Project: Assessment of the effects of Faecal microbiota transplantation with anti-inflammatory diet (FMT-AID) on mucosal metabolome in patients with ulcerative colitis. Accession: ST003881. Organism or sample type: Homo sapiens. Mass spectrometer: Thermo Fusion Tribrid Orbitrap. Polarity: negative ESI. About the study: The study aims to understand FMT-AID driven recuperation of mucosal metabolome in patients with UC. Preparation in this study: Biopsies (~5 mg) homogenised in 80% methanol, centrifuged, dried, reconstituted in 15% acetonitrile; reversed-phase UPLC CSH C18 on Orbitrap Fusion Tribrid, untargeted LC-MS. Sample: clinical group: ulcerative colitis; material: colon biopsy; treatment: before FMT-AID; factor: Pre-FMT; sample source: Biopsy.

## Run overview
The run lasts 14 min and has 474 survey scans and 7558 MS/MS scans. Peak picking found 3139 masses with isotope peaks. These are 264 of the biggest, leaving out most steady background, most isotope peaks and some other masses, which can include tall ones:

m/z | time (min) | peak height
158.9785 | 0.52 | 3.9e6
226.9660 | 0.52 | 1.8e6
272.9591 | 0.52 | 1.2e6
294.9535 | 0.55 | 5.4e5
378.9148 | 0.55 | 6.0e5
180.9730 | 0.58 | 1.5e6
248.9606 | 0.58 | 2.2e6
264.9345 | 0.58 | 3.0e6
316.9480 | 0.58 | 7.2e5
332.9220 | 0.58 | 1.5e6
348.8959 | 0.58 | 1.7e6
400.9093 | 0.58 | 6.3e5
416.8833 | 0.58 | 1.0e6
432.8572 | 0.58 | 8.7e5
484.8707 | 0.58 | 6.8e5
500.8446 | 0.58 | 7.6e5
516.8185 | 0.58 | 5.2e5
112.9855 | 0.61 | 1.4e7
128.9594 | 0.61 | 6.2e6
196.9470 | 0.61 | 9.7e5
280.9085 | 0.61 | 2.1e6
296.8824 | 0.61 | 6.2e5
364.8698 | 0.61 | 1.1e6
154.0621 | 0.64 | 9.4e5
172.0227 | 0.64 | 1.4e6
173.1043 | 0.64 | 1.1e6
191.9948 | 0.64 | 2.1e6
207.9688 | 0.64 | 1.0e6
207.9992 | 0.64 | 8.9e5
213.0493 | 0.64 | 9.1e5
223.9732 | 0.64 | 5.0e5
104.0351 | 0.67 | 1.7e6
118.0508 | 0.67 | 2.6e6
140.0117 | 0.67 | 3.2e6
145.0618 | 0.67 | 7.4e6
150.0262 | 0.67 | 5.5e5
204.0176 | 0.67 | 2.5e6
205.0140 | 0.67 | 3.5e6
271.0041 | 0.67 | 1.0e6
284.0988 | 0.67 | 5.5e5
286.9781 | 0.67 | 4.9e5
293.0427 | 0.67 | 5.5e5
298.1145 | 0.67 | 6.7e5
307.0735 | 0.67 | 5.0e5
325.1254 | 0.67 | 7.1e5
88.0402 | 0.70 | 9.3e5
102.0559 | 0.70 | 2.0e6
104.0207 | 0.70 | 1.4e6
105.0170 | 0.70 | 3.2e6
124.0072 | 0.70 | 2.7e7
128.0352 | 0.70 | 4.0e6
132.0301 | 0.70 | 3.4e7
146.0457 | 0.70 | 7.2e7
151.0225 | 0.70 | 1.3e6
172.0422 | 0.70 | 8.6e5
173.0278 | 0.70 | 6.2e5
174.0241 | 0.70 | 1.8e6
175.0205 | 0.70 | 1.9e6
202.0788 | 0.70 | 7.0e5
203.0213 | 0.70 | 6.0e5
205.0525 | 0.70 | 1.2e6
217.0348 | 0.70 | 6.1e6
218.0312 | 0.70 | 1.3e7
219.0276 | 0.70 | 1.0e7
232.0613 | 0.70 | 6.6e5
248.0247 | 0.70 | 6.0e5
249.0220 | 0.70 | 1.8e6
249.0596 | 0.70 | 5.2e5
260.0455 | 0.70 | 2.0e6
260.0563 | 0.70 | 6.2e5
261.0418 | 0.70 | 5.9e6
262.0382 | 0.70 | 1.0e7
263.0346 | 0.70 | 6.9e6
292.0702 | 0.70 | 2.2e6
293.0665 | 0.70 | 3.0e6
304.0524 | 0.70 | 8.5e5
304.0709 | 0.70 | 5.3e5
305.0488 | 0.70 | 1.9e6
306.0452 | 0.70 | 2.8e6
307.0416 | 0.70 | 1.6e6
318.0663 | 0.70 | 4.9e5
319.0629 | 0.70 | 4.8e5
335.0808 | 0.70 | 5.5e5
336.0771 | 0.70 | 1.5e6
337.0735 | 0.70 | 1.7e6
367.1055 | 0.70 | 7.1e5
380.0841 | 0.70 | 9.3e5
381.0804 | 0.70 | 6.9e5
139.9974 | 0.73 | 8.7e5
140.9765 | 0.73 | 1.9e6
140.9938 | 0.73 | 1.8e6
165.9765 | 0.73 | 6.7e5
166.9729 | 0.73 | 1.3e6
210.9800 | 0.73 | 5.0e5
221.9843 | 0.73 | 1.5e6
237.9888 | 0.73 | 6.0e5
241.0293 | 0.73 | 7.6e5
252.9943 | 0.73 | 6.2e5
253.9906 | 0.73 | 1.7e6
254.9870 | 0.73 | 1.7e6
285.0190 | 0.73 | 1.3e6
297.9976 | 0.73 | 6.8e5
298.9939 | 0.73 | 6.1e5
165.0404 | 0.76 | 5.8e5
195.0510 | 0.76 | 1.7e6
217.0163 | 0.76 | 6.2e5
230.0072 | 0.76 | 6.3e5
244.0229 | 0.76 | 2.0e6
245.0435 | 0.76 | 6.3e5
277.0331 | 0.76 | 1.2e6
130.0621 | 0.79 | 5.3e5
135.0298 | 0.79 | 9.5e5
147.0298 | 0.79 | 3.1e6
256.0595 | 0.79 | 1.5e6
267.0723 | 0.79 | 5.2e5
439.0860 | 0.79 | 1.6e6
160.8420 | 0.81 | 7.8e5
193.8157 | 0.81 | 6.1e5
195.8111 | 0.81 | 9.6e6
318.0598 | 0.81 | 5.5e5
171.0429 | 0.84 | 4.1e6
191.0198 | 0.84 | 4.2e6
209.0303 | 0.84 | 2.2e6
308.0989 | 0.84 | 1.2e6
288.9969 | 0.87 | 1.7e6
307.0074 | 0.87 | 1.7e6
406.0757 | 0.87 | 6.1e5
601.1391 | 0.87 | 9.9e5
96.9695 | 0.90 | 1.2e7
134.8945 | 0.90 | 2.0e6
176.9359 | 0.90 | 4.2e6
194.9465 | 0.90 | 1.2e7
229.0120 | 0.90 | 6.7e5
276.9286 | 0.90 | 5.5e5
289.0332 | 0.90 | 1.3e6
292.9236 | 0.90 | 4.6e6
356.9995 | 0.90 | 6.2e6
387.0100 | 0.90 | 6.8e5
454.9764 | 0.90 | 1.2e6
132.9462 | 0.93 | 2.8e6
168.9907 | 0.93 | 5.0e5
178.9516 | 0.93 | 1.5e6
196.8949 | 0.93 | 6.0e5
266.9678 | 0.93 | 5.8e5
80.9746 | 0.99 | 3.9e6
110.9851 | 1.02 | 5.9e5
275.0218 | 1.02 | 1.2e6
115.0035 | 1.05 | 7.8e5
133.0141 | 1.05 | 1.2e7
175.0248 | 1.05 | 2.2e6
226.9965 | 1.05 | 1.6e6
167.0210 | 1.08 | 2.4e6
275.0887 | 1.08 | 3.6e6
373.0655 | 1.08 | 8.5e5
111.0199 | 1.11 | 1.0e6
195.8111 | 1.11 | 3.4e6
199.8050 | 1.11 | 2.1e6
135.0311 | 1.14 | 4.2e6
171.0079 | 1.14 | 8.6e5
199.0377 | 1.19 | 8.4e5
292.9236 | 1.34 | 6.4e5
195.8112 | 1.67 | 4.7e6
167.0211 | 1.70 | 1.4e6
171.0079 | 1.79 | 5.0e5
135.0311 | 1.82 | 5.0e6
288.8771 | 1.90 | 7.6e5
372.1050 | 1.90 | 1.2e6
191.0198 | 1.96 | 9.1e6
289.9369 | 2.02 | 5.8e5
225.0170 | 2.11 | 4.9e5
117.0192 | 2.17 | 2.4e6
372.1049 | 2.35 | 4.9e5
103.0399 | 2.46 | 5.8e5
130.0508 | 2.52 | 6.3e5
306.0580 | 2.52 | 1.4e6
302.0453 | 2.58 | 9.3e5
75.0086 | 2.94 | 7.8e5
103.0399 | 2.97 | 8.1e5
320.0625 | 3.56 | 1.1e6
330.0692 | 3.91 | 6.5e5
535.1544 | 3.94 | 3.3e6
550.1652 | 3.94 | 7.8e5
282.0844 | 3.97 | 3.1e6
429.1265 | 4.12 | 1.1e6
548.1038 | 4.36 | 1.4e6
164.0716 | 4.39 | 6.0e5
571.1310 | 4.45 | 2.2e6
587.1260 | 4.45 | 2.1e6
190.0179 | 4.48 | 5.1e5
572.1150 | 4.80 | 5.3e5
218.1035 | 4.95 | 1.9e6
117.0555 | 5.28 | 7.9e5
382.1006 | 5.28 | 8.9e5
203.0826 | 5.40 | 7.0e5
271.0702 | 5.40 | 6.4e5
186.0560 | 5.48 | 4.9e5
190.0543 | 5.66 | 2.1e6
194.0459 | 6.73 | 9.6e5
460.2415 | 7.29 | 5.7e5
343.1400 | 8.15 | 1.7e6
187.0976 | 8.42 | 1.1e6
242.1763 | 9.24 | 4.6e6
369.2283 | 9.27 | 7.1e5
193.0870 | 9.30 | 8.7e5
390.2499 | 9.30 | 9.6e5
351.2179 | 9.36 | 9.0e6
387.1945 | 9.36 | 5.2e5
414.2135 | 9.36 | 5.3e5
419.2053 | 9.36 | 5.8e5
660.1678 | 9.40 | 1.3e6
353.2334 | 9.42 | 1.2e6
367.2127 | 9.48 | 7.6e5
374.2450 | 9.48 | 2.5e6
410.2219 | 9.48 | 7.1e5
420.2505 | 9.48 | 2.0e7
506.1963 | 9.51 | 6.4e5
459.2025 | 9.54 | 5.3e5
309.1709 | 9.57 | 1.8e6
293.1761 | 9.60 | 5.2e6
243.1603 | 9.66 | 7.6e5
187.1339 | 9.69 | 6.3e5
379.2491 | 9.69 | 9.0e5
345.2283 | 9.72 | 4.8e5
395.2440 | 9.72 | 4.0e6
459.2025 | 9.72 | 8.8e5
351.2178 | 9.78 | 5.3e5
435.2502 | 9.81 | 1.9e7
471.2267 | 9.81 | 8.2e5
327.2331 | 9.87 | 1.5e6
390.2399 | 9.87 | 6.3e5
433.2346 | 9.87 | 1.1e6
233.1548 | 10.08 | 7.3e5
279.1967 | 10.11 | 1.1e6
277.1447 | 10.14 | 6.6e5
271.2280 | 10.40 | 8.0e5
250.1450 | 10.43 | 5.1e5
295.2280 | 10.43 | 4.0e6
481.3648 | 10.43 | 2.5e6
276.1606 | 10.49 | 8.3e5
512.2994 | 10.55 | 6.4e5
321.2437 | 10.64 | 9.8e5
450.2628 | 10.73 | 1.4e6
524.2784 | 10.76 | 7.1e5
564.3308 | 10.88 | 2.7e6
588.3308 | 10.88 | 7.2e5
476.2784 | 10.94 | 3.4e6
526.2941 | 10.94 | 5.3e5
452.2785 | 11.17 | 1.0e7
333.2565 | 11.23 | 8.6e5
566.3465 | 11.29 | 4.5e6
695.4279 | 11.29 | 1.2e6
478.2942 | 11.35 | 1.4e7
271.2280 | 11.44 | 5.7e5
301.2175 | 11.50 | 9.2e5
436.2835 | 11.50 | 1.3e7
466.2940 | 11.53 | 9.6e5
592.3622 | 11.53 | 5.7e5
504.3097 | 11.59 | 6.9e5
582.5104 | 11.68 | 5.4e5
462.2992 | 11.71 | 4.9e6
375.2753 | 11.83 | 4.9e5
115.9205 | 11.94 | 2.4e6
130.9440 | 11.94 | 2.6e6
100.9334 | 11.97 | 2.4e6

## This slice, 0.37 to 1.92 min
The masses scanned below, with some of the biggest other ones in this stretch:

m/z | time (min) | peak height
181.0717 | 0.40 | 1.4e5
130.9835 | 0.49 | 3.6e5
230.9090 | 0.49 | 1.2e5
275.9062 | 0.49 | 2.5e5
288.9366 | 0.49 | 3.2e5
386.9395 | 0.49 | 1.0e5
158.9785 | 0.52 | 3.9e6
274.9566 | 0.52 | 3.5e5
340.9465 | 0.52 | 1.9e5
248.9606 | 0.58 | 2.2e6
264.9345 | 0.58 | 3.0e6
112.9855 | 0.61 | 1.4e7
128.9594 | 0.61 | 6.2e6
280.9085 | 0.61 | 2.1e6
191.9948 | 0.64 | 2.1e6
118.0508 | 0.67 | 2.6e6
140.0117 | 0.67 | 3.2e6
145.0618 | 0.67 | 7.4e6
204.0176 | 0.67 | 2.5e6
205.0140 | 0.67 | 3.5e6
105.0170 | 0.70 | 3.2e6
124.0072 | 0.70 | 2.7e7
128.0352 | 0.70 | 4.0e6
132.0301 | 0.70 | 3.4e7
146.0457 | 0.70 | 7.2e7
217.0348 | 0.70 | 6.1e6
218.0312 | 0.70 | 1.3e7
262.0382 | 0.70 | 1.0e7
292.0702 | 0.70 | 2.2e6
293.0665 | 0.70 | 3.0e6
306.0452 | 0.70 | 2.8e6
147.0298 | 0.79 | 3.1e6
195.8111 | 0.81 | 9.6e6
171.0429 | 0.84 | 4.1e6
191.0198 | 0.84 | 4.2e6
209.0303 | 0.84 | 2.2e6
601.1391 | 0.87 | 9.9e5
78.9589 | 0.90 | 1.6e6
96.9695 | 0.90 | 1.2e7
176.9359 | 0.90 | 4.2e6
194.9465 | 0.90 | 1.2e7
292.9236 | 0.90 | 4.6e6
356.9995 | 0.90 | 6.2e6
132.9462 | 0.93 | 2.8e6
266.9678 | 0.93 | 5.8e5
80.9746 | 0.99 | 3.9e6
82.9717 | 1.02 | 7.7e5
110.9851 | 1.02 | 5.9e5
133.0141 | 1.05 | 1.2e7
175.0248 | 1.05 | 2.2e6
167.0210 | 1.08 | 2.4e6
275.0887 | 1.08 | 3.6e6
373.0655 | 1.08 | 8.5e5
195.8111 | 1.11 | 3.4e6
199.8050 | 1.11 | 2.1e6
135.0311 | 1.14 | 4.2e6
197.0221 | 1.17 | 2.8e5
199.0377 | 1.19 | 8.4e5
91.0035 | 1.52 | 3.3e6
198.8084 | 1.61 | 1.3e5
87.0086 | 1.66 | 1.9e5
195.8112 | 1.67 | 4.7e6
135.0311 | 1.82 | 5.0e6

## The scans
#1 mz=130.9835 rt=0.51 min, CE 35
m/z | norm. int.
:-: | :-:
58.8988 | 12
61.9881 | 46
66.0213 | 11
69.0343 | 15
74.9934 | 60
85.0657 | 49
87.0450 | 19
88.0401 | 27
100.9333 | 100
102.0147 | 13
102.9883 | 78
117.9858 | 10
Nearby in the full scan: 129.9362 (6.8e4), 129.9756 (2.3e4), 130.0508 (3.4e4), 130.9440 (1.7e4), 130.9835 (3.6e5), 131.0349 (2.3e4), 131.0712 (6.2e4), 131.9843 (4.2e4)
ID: Neutral losses: CO to 102.9883.

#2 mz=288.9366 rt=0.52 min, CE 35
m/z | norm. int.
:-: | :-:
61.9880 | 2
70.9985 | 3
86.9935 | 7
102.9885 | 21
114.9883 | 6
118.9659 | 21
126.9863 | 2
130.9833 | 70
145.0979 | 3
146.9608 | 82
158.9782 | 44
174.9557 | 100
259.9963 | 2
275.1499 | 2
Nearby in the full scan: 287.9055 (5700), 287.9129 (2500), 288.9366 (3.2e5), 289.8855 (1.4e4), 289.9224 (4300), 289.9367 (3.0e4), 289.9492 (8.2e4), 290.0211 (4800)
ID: Likely inorganic or metal-containing ion. (p = 0.80)

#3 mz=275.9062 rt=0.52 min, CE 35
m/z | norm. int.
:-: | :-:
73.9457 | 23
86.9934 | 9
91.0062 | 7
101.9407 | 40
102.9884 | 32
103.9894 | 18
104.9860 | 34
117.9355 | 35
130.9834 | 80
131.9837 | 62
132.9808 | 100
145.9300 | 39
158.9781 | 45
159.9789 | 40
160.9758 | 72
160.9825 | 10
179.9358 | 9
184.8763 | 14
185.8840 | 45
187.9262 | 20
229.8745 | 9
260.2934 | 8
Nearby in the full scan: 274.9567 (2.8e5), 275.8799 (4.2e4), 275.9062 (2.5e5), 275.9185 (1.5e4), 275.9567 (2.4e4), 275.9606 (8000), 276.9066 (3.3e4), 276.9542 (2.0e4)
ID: Likely inorganic or metal-containing ion. (p = 0.80)

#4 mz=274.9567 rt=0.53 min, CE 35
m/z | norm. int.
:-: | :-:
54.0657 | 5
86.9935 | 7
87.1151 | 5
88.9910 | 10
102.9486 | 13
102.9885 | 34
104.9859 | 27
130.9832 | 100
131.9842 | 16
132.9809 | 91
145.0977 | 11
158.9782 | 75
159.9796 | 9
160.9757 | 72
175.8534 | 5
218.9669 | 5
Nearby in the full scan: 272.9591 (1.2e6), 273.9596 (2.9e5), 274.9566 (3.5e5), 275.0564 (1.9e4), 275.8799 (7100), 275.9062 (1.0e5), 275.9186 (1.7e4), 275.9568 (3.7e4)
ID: Likely inorganic or metal-containing ion. (p = 0.80)

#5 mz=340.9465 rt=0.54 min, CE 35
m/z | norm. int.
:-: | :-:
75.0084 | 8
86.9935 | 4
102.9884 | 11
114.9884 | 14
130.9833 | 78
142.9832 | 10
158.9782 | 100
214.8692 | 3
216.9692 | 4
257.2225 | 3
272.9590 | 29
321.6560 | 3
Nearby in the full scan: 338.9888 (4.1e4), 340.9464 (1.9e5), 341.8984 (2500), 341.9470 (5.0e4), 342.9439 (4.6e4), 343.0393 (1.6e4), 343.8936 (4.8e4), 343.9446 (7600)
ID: Likely inorganic or metal-containing ion. (p = 0.80)

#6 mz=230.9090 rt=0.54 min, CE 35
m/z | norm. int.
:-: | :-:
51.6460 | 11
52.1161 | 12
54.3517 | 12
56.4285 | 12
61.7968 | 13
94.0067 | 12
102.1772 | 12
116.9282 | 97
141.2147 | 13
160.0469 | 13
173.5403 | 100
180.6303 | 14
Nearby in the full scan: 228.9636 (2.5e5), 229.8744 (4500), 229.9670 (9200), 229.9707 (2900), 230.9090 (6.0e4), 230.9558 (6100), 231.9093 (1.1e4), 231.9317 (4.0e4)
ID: Likely inorganic or metal-containing ion. This scan alone may not settle the call. (p = 0.78)

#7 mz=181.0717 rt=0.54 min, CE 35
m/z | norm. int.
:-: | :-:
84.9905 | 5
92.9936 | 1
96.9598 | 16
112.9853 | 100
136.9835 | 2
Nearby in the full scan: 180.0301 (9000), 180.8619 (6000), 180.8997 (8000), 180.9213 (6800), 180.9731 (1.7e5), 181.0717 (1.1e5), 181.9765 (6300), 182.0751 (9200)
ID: Ion formula probably C6H13O6-. This scan alone may not settle the call. Much of the strong signal is not assigned to this ion. The spectrum may be mixed.

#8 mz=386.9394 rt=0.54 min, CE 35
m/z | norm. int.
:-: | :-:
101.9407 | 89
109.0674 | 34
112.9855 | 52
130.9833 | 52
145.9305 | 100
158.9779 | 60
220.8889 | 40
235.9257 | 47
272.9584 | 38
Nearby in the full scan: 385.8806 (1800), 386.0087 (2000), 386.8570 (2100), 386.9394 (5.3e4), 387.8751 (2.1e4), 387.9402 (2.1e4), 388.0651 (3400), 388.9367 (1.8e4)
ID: Likely inorganic or metal-containing ion. (p = 0.80)

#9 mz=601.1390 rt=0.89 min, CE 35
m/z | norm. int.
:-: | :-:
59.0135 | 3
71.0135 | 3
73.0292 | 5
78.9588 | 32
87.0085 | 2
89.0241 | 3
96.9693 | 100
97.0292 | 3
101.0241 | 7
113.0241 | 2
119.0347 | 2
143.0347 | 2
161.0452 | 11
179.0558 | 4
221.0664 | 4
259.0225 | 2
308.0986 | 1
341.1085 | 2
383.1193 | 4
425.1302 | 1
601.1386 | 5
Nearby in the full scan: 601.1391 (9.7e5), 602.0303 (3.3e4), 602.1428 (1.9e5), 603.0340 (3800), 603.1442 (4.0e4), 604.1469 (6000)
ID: C18H34O20P- fits the precursor's mass; [M-H]- of C18H35O20P. Structure not assigned.
Peaks: m/z 601.1386 C18H34O20P- (precursor); m/z 383.1193 C14H23O12-; m/z 221.0664 C8H13O7-; m/z 179.0558 C6H11O6-; m/z 161.0452 C6H9O5-; m/z 101.0241 C4H5O3-; m/z 96.9693 H2O4P-; m/z 78.9588 O3P-; m/z 73.0292 C3H5O2-

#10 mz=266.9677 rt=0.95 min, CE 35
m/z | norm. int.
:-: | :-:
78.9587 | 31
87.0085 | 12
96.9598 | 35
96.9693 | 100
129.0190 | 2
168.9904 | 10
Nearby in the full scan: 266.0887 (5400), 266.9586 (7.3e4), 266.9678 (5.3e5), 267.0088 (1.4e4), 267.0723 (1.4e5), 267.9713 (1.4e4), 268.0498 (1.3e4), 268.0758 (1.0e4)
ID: Likely formula C3H10O10P2 ([M-H]-, ion C3H9O10P2-). (p = 0.90).
Peaks: m/z 168.9904 C3H6O6P- (loss of H3PO4); m/z 96.9693 H2O4P-; m/z 87.0085 C3H3O3-; m/z 78.9587 O3P-
Ranked candidates for C3H10O10P2 [M-H]-: (1,2-dihydroxy-3-phosphonooxypropyl) dihydrogen phosphate, O=P(O)(O)OCC(O)C(O)OP(=O)(O)O, p=0.24; O=P(O)(O)OCC(O)(O)COP(=O)(O)O (in silico), p=0.07; not listed, p=0.69

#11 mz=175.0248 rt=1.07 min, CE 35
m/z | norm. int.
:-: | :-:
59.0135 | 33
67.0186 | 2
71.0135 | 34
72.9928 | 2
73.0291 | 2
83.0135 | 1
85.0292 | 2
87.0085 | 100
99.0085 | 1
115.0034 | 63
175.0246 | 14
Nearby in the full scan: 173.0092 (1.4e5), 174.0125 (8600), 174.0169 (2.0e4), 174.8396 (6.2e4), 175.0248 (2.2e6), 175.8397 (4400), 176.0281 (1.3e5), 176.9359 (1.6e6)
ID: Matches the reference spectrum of Ascorbic acid. Formula C6H8O6, ion [M-H]-, structure O=C1OC(C(O)CO)C(O)=C1O. The isomer OCC(O)c1oc(O)c(O)c1O fits about as well. Class: Organoheterocyclic compounds > Dihydrofurans.
Peaks: m/z 175.0246 C6H7O6- (precursor); m/z 115.0034 C4H3O4- (loss of C2H4O2); m/z 99.0085 C4H3O3- (loss of C2H4O3); m/z 87.0085 C3H3O3- (loss of C3H4O3); m/z 85.0292 C4H5O2- (loss of C2H2O4); m/z 83.0135 C4H3O2- (loss of C2H4O4); m/z 73.0291 C3H5O2-; m/z 72.9928 C2HO3-; m/z 71.0135 C3H3O2-; m/z 59.0135 C2H3O2-

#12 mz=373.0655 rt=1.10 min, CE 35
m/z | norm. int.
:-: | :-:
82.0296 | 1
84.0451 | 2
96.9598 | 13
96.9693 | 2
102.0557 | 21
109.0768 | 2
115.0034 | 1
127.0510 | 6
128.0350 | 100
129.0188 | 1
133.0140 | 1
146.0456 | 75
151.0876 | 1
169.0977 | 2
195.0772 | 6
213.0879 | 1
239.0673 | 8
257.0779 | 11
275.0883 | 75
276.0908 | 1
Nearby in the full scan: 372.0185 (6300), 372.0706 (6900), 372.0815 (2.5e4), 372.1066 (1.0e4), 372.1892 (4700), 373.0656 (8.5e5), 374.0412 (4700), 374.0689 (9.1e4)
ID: Best formula C10H19N2O11P as [M-H]-; not identified further.
Peaks: m/z 275.0883 C10H15N2O7- (loss of H3PO4); m/z 195.0772 C9H11N2O3-; m/z 146.0456 C5H8NO4-; m/z 128.0350 C5H6NO3-; m/z 127.0510 C5H7N2O2-; m/z 102.0557 C4H8NO2-

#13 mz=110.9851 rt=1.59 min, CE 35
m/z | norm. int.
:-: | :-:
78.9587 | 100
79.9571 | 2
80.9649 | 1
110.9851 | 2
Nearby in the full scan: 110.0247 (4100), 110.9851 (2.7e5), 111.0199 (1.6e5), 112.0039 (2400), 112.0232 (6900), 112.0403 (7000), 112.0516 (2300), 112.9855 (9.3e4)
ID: Likely Methyl dihydrogen phosphate, COP(=O)(O)O (CH5O4P, [M-H]-). (p = 0.81).
Peaks: m/z 110.9851 CH4O4P- (precursor); m/z 78.9587 O3P- metaphosphate
Ranked candidates for CH5O4P [M-H]-: Methyl dihydrogen phosphate, COP(=O)(O)O, p=0.81; not listed, p=0.19

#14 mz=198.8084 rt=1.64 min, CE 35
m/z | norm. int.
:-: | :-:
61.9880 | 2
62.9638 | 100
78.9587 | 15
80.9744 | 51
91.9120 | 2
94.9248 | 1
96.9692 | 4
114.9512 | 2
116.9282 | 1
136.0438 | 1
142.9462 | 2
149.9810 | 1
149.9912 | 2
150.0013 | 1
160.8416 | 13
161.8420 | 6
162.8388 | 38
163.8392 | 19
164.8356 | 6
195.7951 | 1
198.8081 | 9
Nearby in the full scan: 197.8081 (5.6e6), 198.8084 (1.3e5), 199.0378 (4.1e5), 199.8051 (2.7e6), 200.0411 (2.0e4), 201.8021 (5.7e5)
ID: Likely inorganic or metal-containing ion. (p = 0.80) The spectrum may be mixed.

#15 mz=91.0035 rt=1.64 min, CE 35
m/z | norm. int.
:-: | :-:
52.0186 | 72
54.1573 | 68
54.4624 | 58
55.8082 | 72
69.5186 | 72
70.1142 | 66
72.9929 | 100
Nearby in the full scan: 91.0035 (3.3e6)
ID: Composition C2H3O4-; not identified further. This scan alone may not settle the call. Much of the strong signal is not assigned to this ion.

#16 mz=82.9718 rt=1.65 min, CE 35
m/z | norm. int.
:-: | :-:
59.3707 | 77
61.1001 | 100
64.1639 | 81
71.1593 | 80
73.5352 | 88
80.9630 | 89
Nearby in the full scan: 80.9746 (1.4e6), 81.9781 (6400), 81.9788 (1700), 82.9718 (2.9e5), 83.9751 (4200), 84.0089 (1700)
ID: Likely inorganic or metal-containing ion. This scan alone may not settle the call. (p = 0.78)

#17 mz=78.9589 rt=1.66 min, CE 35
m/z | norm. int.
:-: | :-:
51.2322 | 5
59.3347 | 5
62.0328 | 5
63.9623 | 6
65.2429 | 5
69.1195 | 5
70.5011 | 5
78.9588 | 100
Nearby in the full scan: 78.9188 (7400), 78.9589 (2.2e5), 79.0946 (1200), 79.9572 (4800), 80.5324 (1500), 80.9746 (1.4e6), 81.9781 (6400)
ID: Ion formula probably O3P-. Possibly formed in the source.

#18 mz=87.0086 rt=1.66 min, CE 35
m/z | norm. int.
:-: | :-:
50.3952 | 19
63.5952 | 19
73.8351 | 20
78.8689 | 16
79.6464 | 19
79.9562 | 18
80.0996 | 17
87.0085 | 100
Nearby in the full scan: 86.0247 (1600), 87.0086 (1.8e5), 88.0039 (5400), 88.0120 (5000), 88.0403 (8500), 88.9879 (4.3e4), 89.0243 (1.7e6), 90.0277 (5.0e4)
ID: Ion formula probably C3H3O3-. This ion alone may not settle the call. Much of the strong signal is not assigned to this ion.

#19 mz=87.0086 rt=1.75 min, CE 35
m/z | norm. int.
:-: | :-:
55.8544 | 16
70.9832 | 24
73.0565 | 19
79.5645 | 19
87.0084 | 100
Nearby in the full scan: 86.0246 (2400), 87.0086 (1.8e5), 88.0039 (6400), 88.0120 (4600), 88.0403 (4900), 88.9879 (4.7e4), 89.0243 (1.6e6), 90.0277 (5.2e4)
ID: Ion formula probably C3H3O3-. This ion alone may not settle the call.

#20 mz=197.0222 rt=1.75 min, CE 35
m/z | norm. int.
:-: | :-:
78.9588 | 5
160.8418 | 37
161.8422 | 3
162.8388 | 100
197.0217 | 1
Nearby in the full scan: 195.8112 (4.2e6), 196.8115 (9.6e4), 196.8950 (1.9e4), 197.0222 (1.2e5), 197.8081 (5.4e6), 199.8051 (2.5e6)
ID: Likely inorganic or metal-containing ion. (p = 0.80) The spectrum may be mixed.

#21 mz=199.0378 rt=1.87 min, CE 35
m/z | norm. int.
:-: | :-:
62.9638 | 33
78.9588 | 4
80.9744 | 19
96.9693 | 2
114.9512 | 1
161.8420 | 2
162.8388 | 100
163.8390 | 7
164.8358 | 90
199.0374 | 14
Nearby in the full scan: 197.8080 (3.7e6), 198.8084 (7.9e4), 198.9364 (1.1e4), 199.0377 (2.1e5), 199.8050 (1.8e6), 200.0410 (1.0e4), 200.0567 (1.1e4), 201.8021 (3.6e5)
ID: Likely formula C5H13O6P ([M-H]-, ion C5H12O6P-). Much of the strong signal is not assigned to this ion.

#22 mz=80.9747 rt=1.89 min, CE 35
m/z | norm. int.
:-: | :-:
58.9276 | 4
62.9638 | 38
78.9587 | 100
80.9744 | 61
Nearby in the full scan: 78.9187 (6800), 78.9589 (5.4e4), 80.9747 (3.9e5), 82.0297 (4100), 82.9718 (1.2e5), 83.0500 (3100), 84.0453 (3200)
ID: Composition H2O3P-; not identified further. Possibly formed in the source.

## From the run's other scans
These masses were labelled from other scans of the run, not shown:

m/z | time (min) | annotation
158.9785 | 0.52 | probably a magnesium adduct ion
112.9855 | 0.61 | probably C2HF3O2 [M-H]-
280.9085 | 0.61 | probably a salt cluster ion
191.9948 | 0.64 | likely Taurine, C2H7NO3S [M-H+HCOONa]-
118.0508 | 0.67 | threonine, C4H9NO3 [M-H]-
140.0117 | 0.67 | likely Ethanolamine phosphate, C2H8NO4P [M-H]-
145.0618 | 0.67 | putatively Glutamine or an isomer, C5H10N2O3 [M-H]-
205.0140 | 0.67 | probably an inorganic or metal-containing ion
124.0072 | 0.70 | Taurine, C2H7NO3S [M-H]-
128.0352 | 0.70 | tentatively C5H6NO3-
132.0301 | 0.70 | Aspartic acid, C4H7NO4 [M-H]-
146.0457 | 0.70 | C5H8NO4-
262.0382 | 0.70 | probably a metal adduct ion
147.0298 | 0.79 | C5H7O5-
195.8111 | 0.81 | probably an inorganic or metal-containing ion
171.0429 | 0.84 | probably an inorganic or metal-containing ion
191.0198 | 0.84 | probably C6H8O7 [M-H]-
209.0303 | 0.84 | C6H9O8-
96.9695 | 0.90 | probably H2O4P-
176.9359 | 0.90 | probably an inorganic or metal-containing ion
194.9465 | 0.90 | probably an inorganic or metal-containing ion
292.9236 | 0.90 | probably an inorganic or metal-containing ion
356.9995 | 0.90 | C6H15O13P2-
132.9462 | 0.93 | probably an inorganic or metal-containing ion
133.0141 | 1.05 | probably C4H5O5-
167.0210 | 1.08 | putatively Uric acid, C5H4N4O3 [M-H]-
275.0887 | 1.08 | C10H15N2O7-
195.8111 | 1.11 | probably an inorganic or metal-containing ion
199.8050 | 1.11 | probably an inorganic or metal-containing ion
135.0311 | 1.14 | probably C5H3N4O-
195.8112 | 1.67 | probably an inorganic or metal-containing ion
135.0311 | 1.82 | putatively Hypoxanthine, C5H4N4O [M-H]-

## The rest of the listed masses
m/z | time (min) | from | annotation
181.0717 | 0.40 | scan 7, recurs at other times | tentatively C6H13O6- (the spectrum may be mixed) (perhaps background, or a peak's tail)
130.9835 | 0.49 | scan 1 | unassigned
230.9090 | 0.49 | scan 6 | probably an inorganic or metal-containing ion
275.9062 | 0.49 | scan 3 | probably an inorganic or metal-containing ion
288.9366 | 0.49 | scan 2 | probably an inorganic or metal-containing ion
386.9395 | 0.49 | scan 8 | probably an inorganic or metal-containing ion
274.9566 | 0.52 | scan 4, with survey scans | probably an isotope peak of 272.9591
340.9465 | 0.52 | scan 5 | probably an inorganic or metal-containing ion
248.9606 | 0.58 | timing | probably [2M+Na-2H]- of the molecule that gives 112.9855 (C2HF3O2)
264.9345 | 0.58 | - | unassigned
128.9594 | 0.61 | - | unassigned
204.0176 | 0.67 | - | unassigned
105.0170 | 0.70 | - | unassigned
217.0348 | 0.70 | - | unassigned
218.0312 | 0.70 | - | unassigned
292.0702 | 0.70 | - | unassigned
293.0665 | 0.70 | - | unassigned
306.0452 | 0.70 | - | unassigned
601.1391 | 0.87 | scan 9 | probably C18H35O20P [M-H]-
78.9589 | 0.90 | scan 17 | tentatively O3P-
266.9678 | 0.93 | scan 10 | probably C3H10O10P2 [M-H]-
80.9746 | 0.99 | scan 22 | probably H2O3P-
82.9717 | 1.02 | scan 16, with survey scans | probably an isotope peak of 80.9746
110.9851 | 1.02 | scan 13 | likely Methyl dihydrogen phosphate, CH5O4P [M-H]-
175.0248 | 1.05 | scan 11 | putatively Ascorbic acid or an isomer, C6H8O6 [M-H]-
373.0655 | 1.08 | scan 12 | probably C10H19N2O11P [M-H]-
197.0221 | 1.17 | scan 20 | probably an inorganic or metal-containing ion
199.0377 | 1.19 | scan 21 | probably C5H13O6P [M-H]- (the spectrum may be mixed)
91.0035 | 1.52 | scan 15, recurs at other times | probably C2H3O4- (the spectrum may be mixed) (perhaps background, or a peak's tail)
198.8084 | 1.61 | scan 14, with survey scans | probably an isotope peak of 195.8112
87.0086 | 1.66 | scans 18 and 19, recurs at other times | tentatively C3H3O3- (the spectrum may be mixed) (perhaps background, or a peak's tail)

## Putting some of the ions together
- At 0.61 min, 2 masses probably come from one molecule, C2HF3O2: 112.9855 [M-H]- and 248.9606 [2M+Na-2H]-.